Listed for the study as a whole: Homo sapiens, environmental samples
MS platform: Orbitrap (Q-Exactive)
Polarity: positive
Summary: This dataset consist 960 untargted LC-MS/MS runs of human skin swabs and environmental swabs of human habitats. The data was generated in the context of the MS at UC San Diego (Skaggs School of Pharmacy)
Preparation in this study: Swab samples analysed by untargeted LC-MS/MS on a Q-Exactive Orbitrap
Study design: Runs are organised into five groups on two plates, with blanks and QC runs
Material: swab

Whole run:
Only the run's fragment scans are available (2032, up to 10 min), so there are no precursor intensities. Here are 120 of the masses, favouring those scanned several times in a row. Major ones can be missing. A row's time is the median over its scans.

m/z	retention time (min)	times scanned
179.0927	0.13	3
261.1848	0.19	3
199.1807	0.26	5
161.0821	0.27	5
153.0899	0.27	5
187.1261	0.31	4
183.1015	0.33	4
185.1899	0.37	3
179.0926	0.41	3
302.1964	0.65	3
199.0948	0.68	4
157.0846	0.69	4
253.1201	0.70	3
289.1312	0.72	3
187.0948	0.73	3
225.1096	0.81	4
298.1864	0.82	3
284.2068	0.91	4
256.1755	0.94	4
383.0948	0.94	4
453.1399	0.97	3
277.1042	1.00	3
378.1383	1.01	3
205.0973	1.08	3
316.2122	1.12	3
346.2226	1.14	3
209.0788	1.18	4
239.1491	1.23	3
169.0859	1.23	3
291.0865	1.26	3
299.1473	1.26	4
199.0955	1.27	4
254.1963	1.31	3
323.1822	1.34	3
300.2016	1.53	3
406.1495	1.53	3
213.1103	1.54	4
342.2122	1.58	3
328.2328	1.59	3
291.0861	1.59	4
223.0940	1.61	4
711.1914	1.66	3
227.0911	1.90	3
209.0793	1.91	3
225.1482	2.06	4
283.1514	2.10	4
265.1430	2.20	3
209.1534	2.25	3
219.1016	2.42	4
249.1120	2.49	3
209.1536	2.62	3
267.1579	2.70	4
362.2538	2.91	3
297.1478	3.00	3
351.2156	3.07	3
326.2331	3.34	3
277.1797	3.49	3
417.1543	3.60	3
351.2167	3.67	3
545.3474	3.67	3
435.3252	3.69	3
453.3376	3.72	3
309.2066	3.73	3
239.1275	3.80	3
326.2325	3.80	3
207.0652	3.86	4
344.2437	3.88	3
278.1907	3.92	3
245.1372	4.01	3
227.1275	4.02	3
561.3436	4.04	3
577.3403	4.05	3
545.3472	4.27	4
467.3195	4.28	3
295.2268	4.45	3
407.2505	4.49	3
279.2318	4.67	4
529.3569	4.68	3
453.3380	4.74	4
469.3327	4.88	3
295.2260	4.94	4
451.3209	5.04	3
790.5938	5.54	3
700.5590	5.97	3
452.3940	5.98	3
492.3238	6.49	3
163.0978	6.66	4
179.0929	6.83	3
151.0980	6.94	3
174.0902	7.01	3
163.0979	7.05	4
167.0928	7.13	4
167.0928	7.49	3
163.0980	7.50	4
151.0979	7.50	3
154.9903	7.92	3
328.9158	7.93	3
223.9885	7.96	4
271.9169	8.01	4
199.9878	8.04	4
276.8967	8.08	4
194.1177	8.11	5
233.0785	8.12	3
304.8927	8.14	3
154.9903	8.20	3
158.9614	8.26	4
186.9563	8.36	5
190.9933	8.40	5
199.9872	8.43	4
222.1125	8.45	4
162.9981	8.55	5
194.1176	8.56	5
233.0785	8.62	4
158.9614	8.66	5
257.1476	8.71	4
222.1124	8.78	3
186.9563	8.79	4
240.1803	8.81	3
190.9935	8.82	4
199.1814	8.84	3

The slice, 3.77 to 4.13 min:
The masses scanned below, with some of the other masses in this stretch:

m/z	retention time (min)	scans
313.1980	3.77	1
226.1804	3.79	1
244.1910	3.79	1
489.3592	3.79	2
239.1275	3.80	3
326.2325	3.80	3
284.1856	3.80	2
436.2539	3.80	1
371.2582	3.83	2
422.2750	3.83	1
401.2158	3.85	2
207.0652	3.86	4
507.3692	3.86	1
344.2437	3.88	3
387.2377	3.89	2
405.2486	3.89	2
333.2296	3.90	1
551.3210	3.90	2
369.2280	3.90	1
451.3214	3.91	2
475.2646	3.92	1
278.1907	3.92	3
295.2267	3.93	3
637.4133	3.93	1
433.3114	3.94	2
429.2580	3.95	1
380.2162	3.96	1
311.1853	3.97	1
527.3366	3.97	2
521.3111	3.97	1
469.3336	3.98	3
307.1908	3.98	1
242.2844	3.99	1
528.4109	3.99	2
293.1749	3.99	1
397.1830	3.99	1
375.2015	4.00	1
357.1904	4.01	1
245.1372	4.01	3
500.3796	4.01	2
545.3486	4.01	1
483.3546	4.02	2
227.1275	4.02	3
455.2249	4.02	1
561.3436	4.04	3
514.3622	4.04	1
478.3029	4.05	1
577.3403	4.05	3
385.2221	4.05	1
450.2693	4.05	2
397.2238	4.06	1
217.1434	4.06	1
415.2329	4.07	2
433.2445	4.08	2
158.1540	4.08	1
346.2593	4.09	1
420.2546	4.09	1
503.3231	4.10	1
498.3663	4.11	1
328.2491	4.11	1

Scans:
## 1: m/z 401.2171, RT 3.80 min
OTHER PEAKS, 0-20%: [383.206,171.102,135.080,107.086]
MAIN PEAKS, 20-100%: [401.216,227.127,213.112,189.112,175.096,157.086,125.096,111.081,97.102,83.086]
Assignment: Tentative composition C20H33O8+. Confidence 0.70.
Assigned peaks: 401.216: C20H33O8+ (precursor) | 383.206: C20H31O7+ loss of H2O | 227.127: C12H19O4+ | 213.112: C11H17O4+ | 189.112: C9H17O4+ | 175.096: C8H15O4+ | 171.102: C9H15O3+ | 157.086: C8H13O3+ | 111.081: C7H11O+ | 107.086: C8H11+ | 97.102: C7H13+ | 83.086: C6H11+

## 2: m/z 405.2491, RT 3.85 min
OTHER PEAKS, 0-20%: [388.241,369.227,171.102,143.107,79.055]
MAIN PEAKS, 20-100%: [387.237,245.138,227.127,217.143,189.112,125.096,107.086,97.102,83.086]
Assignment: Tentative composition C20H37O8+.
Assigned peaks: 387.237: C20H35O7+ loss of H2O | 369.227: C20H33O6+ loss of 2 H2O | 245.138: C12H21O5+ | 227.127: C12H19O4+ | 217.143: C11H21O4+ | 189.112: C9H17O4+ | 171.102: C9H15O3+ | 143.107: C8H15O2+ | 107.086: C8H11+ | 97.102: C7H13+ | 83.086: C6H11+ | 79.055: C6H7+

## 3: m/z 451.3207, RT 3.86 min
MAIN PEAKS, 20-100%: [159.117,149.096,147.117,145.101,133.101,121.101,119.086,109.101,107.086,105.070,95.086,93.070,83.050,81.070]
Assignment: Level 3: related to the [M+H]+ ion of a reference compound, CC1(C(=O)O)CCC2(C)CCC3(C)C(=C2C1)CC(=O)C1C2(C)CCC(=O)C(C)(C)C2CCC13C, with -H2O (-18.0106 Da). Ion formula C30H43O3+. The scaffold is a hypothesis.
Assigned peaks: 159.117: C12H15+ | 149.096: C10H13O+ | 147.117: C11H15+ | 145.101: C11H13+ | 121.101: C9H13+ | 119.086: C9H11+ | 109.101: C8H13+ | 107.086: C8H11+ | 105.070: C8H9+ | 95.086: C7H11+ | 93.070: C7H9+ | 83.050: C5H7O+ | 81.070: C6H9+

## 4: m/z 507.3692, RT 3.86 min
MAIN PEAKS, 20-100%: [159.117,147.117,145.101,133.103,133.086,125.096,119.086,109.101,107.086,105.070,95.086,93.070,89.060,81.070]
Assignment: Ion formula C30H51O6+; adduct and structure open. Confidence 0.98.
Assigned peaks: 159.117: C12H15+ | 147.117: C11H15+ | 145.101: C11H13+ | 119.086: C9H11+ | 109.101: C8H13+ | 107.086: C8H11+ | 105.070: C8H9+ | 95.086: C7H11+ | 93.070: C7H9+ | 81.070: C6H9+

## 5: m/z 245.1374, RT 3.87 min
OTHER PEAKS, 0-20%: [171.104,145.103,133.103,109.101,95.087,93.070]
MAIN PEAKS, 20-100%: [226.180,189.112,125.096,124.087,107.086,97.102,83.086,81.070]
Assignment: Ranked ion formulas (unconfirmed): C12H21O5+, score 0.73. The first would be C12H20O5 as [M+H]+. If C12H21O5+: fragment formulas: 189.112 C9H17O4+, 109.101 C8H13+, 107.086 C8H11+, 97.102 C7H13+, 93.070 C7H9+, 83.086 C6H11+, 81.070 C6H9+.

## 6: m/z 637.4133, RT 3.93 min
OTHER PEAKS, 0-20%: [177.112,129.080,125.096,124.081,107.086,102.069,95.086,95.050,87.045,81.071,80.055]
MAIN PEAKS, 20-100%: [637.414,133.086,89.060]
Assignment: Likely formula C30H62O12 ([M+Na]+, ion C30H62NaO12+). Another ion of the same compound would help confirm this. Confidence 0.90.
Assigned peaks: 637.414: C30H62NaO12+ (precursor) | 177.112: C8H17O4+ | 107.086: C8H11+ | 95.086: C7H11+ | 95.050: C6H7O+ | 89.060: C4H9O2+ | 87.045: C4H7O2+ | 81.071: C6H9+

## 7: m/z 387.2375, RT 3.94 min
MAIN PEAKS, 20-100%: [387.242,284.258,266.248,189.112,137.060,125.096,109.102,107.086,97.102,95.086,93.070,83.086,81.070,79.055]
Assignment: By mass alone: 109.102 C8H13+, 107.086 C8H11+, 97.102 C7H13+, 95.086 C7H11+, 93.070 C7H9+, 83.086 C6H11+, 81.070 C6H9+, 79.055 C6H7+.

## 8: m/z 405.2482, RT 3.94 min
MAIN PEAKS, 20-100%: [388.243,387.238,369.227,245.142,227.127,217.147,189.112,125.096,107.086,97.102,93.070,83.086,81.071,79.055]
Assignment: Tentative composition C20H37O8+.
Assigned peaks: 387.238: C20H35O7+ loss of H2O | 369.227: C20H33O6+ loss of 2 H2O | 227.127: C12H19O4+ | 189.112: C9H17O4+ | 107.086: C8H11+ | 97.102: C7H13+ | 93.070: C7H9+ | 83.086: C6H11+ | 81.071: C6H9+ | 79.055: C6H7+

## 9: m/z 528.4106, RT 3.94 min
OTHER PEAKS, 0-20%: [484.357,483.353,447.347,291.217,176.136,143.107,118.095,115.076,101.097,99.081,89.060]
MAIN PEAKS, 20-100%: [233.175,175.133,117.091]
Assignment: Likely formula C26H54O9 ([M+NH4]+, ion C26H58NO9+). Confidence 0.85. Class: Organooxygen compounds.
Assigned peaks: 483.353: C24H51O9+ loss of C2H7N | 233.175: C12H25O4+ | 175.133: C9H19O3+ | 143.107: C8H15O2+ | 117.091: C6H13O2+ | 115.076: C6H11O2+ | 101.097: C6H13O+ | 99.081: C6H11O+ | 89.060: C4H9O2+
Ranked candidates for C26H54O9 [M+NH4]+: CCOCC(C)OCC(C)OCC(C)OCC(C)OCC(C)OCC(C)OCC(C)OCC(C)O, p=0.24 | CCOC(C)COC(C)COC(C)COC(C)COC(C)COC(C)COC(C)COC(C)CO, p=0.15 | other, p=0.61

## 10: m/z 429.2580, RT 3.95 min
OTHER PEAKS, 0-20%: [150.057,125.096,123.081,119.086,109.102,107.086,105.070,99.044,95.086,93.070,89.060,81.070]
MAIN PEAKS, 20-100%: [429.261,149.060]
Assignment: By mass alone: 119.086 C9H11+, 109.102 C8H13+, 107.086 C8H11+, 105.070 C8H9+, 99.044 C5H7O2+, 95.086 C7H11+, 93.070 C7H9+, 89.060 C4H9O2+, 81.070 C6H9+. Possible markers: 89.060 (polyethylene glycol unit).

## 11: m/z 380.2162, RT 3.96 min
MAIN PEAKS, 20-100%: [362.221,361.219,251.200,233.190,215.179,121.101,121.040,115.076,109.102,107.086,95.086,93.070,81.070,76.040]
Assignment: By mass alone: 121.101 C9H13+, 115.076 C6H11O2+, 109.102 C8H13+, 107.086 C8H11+, 95.086 C7H11+, 93.070 C7H9+, 81.070 C6H9+, 76.040 C2H6NO2+.

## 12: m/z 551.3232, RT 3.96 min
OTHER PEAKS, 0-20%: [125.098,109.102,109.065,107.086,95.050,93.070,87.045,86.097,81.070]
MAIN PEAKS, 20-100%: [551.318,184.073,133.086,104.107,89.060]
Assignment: By mass alone: 109.102 C8H13+, 109.065 C7H9O+, 107.086 C8H11+, 104.107 C5H14NO+, 95.050 C6H7O+, 93.070 C7H9+, 89.060 C4H9O2+, 87.045 C4H7O2+, 86.097 C5H12N+, 81.070 C6H9+. Possible markers: 104.107 (choline), 89.060 (polyethylene glycol unit).

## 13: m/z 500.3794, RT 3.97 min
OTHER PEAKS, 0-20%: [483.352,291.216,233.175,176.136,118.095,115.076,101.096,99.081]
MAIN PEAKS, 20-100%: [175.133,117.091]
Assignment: Likely PPG (8), CC(O)COC(C)COC(C)COC(C)COC(C)COC(C)COC(C)COC(C)CO (C24H50O9, [M+NH4]+). Confidence 0.77. Class: Organooxygen compounds.
Assigned peaks: 483.352: C24H51O9+ loss of NH3 | 233.175: C12H25O4+ | 175.133: C9H19O3+ | 117.091: C6H13O2+ | 115.076: C6H11O2+ | 101.096: C6H13O+ | 99.081: C6H11O+
Ranked candidates for C24H50O9 [M+NH4]+: PPG (8), CC(O)COC(C)COC(C)COC(C)COC(C)COC(C)COC(C)COC(C)CO, p=0.77 | OCCCOCCCOCCCOCCCOCCCOCCCOCCCOCCCO, p=0.05 | CC(O)COC(C)COC(C)COC(C)COCC(C)OCC(C)OCC(C)OCC(C)O, p=0.04 | other, p=0.14

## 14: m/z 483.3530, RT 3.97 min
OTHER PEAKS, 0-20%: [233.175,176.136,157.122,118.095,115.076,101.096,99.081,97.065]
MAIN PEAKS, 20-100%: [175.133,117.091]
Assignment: Comes out with scan 13, and together they fit one molecule, C24H50O9, as [M+NH4]+ there and [M+H]+ here. Tentatively PPG (8), CC(O)COC(C)COC(C)COC(C)COC(C)COC(C)COC(C)COC(C)CO (C24H50O9, [M+H]+). Confidence 0.63. Class: Organooxygen compounds.
Assigned peaks: 233.175: C12H25O4+ | 175.133: C9H19O3+ | 117.091: C6H13O2+ | 115.076: C6H11O2+ | 101.096: C6H13O+ | 99.081: C6H11O+
Ranked candidates for C24H50O9 [M+H]+: PPG (8), CC(O)COC(C)COC(C)COC(C)COC(C)COC(C)COC(C)COC(C)CO, p=0.63 | CC(O)COC(C)COC(C)COC(C)COCC(C)OCC(C)OCC(C)OCC(C)O, p=0.06 | OCCCOCCCOCCCOCCCOCCCOCCCOCCCOCCCO, p=0.06 | other, p=0.25

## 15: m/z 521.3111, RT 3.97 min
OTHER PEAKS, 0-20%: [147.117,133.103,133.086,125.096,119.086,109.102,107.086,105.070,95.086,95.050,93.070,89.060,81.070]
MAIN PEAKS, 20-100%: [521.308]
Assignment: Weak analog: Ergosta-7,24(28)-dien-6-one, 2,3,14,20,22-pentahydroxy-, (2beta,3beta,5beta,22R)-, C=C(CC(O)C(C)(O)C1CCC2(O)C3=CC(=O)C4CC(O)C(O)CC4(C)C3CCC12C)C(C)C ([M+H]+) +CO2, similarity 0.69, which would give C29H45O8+. By mass alone: 147.117 C11H15+, 119.086 C9H11+, 109.102 C8H13+, 107.086 C8H11+, 105.070 C8H9+, 95.086 C7H11+, 95.050 C6H7O+, 93.070 C7H9+, 89.060 C4H9O2+, 81.070 C6H9+. Possible markers: 89.060 (polyethylene glycol unit).

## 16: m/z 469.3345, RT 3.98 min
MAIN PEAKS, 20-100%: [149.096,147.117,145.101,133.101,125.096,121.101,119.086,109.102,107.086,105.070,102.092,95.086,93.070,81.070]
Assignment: By mass alone: 147.117 C11H15+, 145.101 C11H13+, 121.101 C9H13+, 119.086 C9H11+, 109.102 C8H13+, 107.086 C8H11+, 105.070 C8H9+, 102.092 C5H12NO+, 95.086 C7H11+, 93.070 C7H9+, 81.070 C6H9+.

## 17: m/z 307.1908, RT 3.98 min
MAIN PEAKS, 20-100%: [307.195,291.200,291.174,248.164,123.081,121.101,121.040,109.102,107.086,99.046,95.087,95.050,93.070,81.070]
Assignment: Ion formula C18H27O4+; adduct and structure open. This scan alone may not settle the call.

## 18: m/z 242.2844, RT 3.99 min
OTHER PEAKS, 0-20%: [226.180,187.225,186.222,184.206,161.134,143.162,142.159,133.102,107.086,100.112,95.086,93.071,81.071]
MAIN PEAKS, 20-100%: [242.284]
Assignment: Tentatively Tetrabutylammonium, CCCC[N+](CCCC)(CCCC)CCCC (C16H36N, [M]+). Confidence 0.58.
Assigned peaks: 242.284: C16H36N+ (precursor) | 186.222: C12H28N+ loss of C4H8 | 184.206: C12H26N+ loss of C4H10 | 142.159: C9H20N+ | 100.112: C6H14N+
Ranked candidates for C16H36N [M]+: Tetrabutylammonium, CCCC[N+](CCCC)(CCCC)CCCC, p=0.58 | tributyl(2-methylpropyl)azanium, CCCC[N+](CCCC)(CCCC)CC(C)C, p=0.05 | dibutyl-bis(2-methylpropyl)azanium, CCCC[N+](CCCC)(CC(C)C)CC(C)C, p=0.05 | other, p=0.32

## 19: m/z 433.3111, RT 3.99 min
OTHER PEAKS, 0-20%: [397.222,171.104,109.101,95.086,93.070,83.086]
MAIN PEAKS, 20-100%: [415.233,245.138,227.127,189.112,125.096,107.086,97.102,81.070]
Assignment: By mass alone: 109.101 C8H13+, 107.086 C8H11+, 97.102 C7H13+, 95.086 C7H11+, 93.070 C7H9+, 83.086 C6H11+, 81.070 C6H9+.

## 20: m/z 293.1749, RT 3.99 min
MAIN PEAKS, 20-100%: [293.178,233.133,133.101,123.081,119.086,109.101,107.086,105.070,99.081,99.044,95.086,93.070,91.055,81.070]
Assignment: By mass alone: 119.086 C9H11+, 109.101 C8H13+, 107.086 C8H11+, 105.070 C8H9+, 99.081 C6H11O+, 99.044 C5H7O2+, 95.086 C7H11+, 93.070 C7H9+, 91.055 C7H7+, 81.070 C6H9+. Possible markers: 91.055 (benzyl or tropylium).

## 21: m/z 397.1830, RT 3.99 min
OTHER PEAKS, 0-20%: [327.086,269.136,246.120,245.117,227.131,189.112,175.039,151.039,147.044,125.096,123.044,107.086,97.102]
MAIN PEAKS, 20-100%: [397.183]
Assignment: Likely formula C18H30O8 ([M+Na]+, ion C18H30NaO8+). Another ion of the same compound would help confirm this. Confidence 0.93.
Assigned peaks: 397.183: C18H30NaO8+ (precursor) | 269.136: C12H22NaO5+ | 245.117: C15H17O3+ | 189.112: C9H17O4+ | 175.039: C10H7O3+ | 151.039: C8H7O3+ | 147.044: C9H7O2+ | 123.044: C7H7O2+ | 107.086: C8H11+ | 97.102: C7H13+

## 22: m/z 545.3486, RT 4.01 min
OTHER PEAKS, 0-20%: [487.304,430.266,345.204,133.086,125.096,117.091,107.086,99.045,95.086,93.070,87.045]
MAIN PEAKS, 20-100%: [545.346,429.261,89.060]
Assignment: By mass alone: 117.091 C6H13O2+, 107.086 C8H11+, 99.045 C5H7O2+, 95.086 C7H11+, 93.070 C7H9+, 89.060 C4H9O2+, 87.045 C4H7O2+. Possible markers: 89.060 (polyethylene glycol unit).

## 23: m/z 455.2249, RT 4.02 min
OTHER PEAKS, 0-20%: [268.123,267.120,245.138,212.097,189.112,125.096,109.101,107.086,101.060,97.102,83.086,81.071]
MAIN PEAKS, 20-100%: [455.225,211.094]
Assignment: Tentative composition C21H36NaO9+.
Assigned peaks: 455.225: C21H36NaO9+ (precursor) | 267.120: C12H20NaO5+ | 245.138: C12H21O5+ | 211.094: C9H16NaO4+ | 189.112: C9H17O4+ | 109.101: C8H13+ | 107.086: C8H11+ | 101.060: C5H9O2+ | 97.102: C7H13+ | 83.086: C6H11+ | 81.071: C6H9+

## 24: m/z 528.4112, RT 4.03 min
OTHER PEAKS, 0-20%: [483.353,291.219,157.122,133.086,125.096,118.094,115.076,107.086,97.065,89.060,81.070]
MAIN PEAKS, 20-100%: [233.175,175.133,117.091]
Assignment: Likely formula C26H54O9 ([M+NH4]+, ion C26H58NO9+). Confidence 0.80. Class: Organooxygen compounds. This scan alone may not settle the call.
Assigned peaks: 483.353: C24H51O9+ loss of C2H7N | 233.175: C12H25O4+ | 175.133: C9H19O3+ | 157.122: C9H17O2+ | 117.091: C6H13O2+ | 115.076: C6H11O2+ | 107.086: C8H11+ | 97.065: C6H9O+ | 89.060: C4H9O2+ | 81.070: C6H9+
Ranked candidates for C26H54O9 [M+NH4]+: CCOCC(C)OCC(C)OCC(C)OCC(C)OCC(C)OCC(C)OCC(C)OCC(C)O, p=0.19 | CCOC(C)COC(C)COC(C)COC(C)COC(C)COC(C)COC(C)COC(C)CO, p=0.12 | other, p=0.69

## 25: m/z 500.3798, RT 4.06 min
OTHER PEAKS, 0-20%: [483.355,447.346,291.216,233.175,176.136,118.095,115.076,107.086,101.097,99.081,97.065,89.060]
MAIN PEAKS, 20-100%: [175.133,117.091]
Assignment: Likely PPG (8), CC(O)COC(C)COC(C)COC(C)COC(C)COC(C)COC(C)COC(C)CO (C24H50O9, [M+NH4]+). Confidence 0.74. Class: Organooxygen compounds.
Assigned peaks: 483.355: C24H51O9+ loss of NH3 | 233.175: C12H25O4+ | 175.133: C9H19O3+ | 117.091: C6H13O2+ | 115.076: C6H11O2+ | 101.097: C6H13O+ | 99.081: C6H11O+ | 89.060: C4H9O2+
Ranked candidates for C24H50O9 [M+NH4]+: PPG (8), CC(O)COC(C)COC(C)COC(C)COC(C)COC(C)COC(C)COC(C)CO, p=0.74 | OCCCOCCCOCCCOCCCOCCCOCCCOCCCOCCCO, p=0.05 | CC(O)COC(C)COC(C)COC(C)COCC(C)OCC(C)OCC(C)OCC(C)O, p=0.04 | other, p=0.17

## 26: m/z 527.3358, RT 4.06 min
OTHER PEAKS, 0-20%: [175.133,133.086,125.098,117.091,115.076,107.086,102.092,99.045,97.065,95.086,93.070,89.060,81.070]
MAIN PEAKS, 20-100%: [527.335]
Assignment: Tentative composition C30H48NaO6+. Confidence 0.58.
Assigned peaks: 527.335: C30H48NaO6+ (precursor) | 175.133: C9H19O3+ | 117.091: C6H13O2+ | 115.076: C6H11O2+ | 107.086: C8H11+ | 99.045: C5H7O2+ | 97.065: C6H9O+ | 95.086: C7H11+ | 93.070: C7H9+ | 81.070: C6H9+

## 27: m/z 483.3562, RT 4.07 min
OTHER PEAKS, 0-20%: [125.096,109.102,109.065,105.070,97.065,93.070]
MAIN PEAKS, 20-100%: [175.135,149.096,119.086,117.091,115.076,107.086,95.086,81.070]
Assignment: Comes out with scan 13, and the two masses fit one molecule, C24H50O9, as [M+NH4]+ there and [M+H]+ here. Going by this scan only: Ranked ion formulas (unconfirmed): C30H47N2O3+, score 0.14. By mass alone: 119.086 C9H11+, 117.091 C6H13O2+, 115.076 C6H11O2+, 109.102 C8H13+, 109.065 C7H9O+, 107.086 C8H11+, 105.070 C8H9+, 97.065 C6H9O+, 95.086 C7H11+, 93.070 C7H9+, 81.070 C6H9+.

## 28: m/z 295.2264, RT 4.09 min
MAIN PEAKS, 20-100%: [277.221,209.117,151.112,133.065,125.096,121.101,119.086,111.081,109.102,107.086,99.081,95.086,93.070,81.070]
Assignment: Likely formula C18H30O3 ([M+H]+, ion C18H31O3+). Confidence 0.91.
Assigned peaks: 209.117: C12H17O3+ loss of C6H14 | 151.112: C10H15O+ | 133.065: C9H9O+ | 121.101: C9H13+ | 119.086: C9H11+ | 111.081: C7H11O+ | 109.102: C8H13+ | 107.086: C8H11+ | 99.081: C6H11O+ | 95.086: C7H11+ | 93.070: C7H9+ | 81.070: C6H9+

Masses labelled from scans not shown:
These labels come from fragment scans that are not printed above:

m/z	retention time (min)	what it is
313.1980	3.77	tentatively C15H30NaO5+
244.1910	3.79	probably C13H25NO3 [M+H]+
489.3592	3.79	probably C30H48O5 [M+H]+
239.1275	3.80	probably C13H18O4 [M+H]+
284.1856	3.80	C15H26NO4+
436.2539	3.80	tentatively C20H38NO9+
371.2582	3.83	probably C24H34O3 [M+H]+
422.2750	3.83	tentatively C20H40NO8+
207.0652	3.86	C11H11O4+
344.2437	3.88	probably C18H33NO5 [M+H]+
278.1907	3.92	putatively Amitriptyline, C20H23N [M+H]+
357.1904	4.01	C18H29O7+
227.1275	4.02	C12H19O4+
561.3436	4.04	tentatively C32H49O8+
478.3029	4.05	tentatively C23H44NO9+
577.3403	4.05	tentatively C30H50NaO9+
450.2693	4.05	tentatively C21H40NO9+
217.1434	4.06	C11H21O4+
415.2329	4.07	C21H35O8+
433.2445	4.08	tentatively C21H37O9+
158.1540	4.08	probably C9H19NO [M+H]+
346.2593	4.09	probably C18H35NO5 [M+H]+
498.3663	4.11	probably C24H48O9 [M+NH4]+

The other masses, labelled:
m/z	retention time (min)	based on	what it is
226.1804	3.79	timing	probably [M+H-H2O]+ of the molecule that gives 244.1910 (C13H25NO3)
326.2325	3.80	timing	probably [M+H-H2O]+ of the molecule that gives 344.2437 (C18H33NO5)
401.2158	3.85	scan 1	tentatively C20H33O8+
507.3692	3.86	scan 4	C30H51O6+
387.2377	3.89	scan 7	not assigned
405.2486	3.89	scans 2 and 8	tentatively C20H37O8+
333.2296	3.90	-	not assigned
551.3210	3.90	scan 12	not assigned
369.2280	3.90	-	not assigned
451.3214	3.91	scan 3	C30H43O3+
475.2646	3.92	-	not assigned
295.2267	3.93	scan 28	probably C18H30O3 [M+H]+
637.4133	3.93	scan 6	probably C30H62O12 [M+Na]+
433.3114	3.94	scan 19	not assigned
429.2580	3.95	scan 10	not assigned
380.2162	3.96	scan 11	not assigned
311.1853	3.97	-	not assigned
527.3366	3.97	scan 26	tentatively C30H48NaO6+
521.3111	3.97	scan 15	not assigned
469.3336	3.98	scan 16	not assigned
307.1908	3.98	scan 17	probably C18H27O4+
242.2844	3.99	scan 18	tentatively Tetrabutylammonium, C16H36N [M]+, usually a lab contaminant
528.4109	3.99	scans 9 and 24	probably C26H54O9 [M+NH4]+
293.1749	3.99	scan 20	not assigned
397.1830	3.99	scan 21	probably C18H30O8 [M+Na]+
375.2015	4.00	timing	probably [M+H]+ of the molecule that gives 397.1830 (C18H30O8)
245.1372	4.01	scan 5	not assigned
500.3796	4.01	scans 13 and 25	likely PPG (8), C24H50O9 [M+NH4]+, usually a lab contaminant
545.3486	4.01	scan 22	not assigned
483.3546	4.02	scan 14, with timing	probably [M+H]+ of the molecule that gives 500.3796 (likely PPG (8)), usually a lab contaminant
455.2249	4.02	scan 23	tentatively C21H36NaO9+
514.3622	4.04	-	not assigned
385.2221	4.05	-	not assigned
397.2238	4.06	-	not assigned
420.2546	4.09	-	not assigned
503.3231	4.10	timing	probably [M+Na]+ of the molecule that gives 498.3663 (C24H48O9)
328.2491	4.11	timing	probably [M+H-H2O]+ of the molecule that gives 346.2593 (C18H35NO5)

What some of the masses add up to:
- At 3.79 min, 2 masses probably come from one molecule, C13H25NO3: 244.1910 [M+H]+ and 226.1804 [M+H-H2O]+.
- At 3.88 min, 2 masses probably come from one molecule, C18H33NO5: 344.2437 [M+H]+ and 326.2325 [M+H-H2O]+.
- At 3.99 min, 2 masses probably come from one molecule, C18H30O8: 397.1830 [M+Na]+ and 375.2015 [M+H]+.
- At 4.01 min, 2 masses probably come from one molecule, likely PPG (8) (C24H50O9), usually a lab contaminant: 500.3796 [M+NH4]+ and 483.3546 [M+H]+.
- At 4.09 min, 2 masses probably come from one molecule, C18H35NO5: 346.2593 [M+H]+ and 328.2491 [M+H-H2O]+.
- At 4.11 min, 2 masses probably come from one molecule, C24H48O9: 498.3663 [M+NH4]+ and 503.3231 [M+Na]+.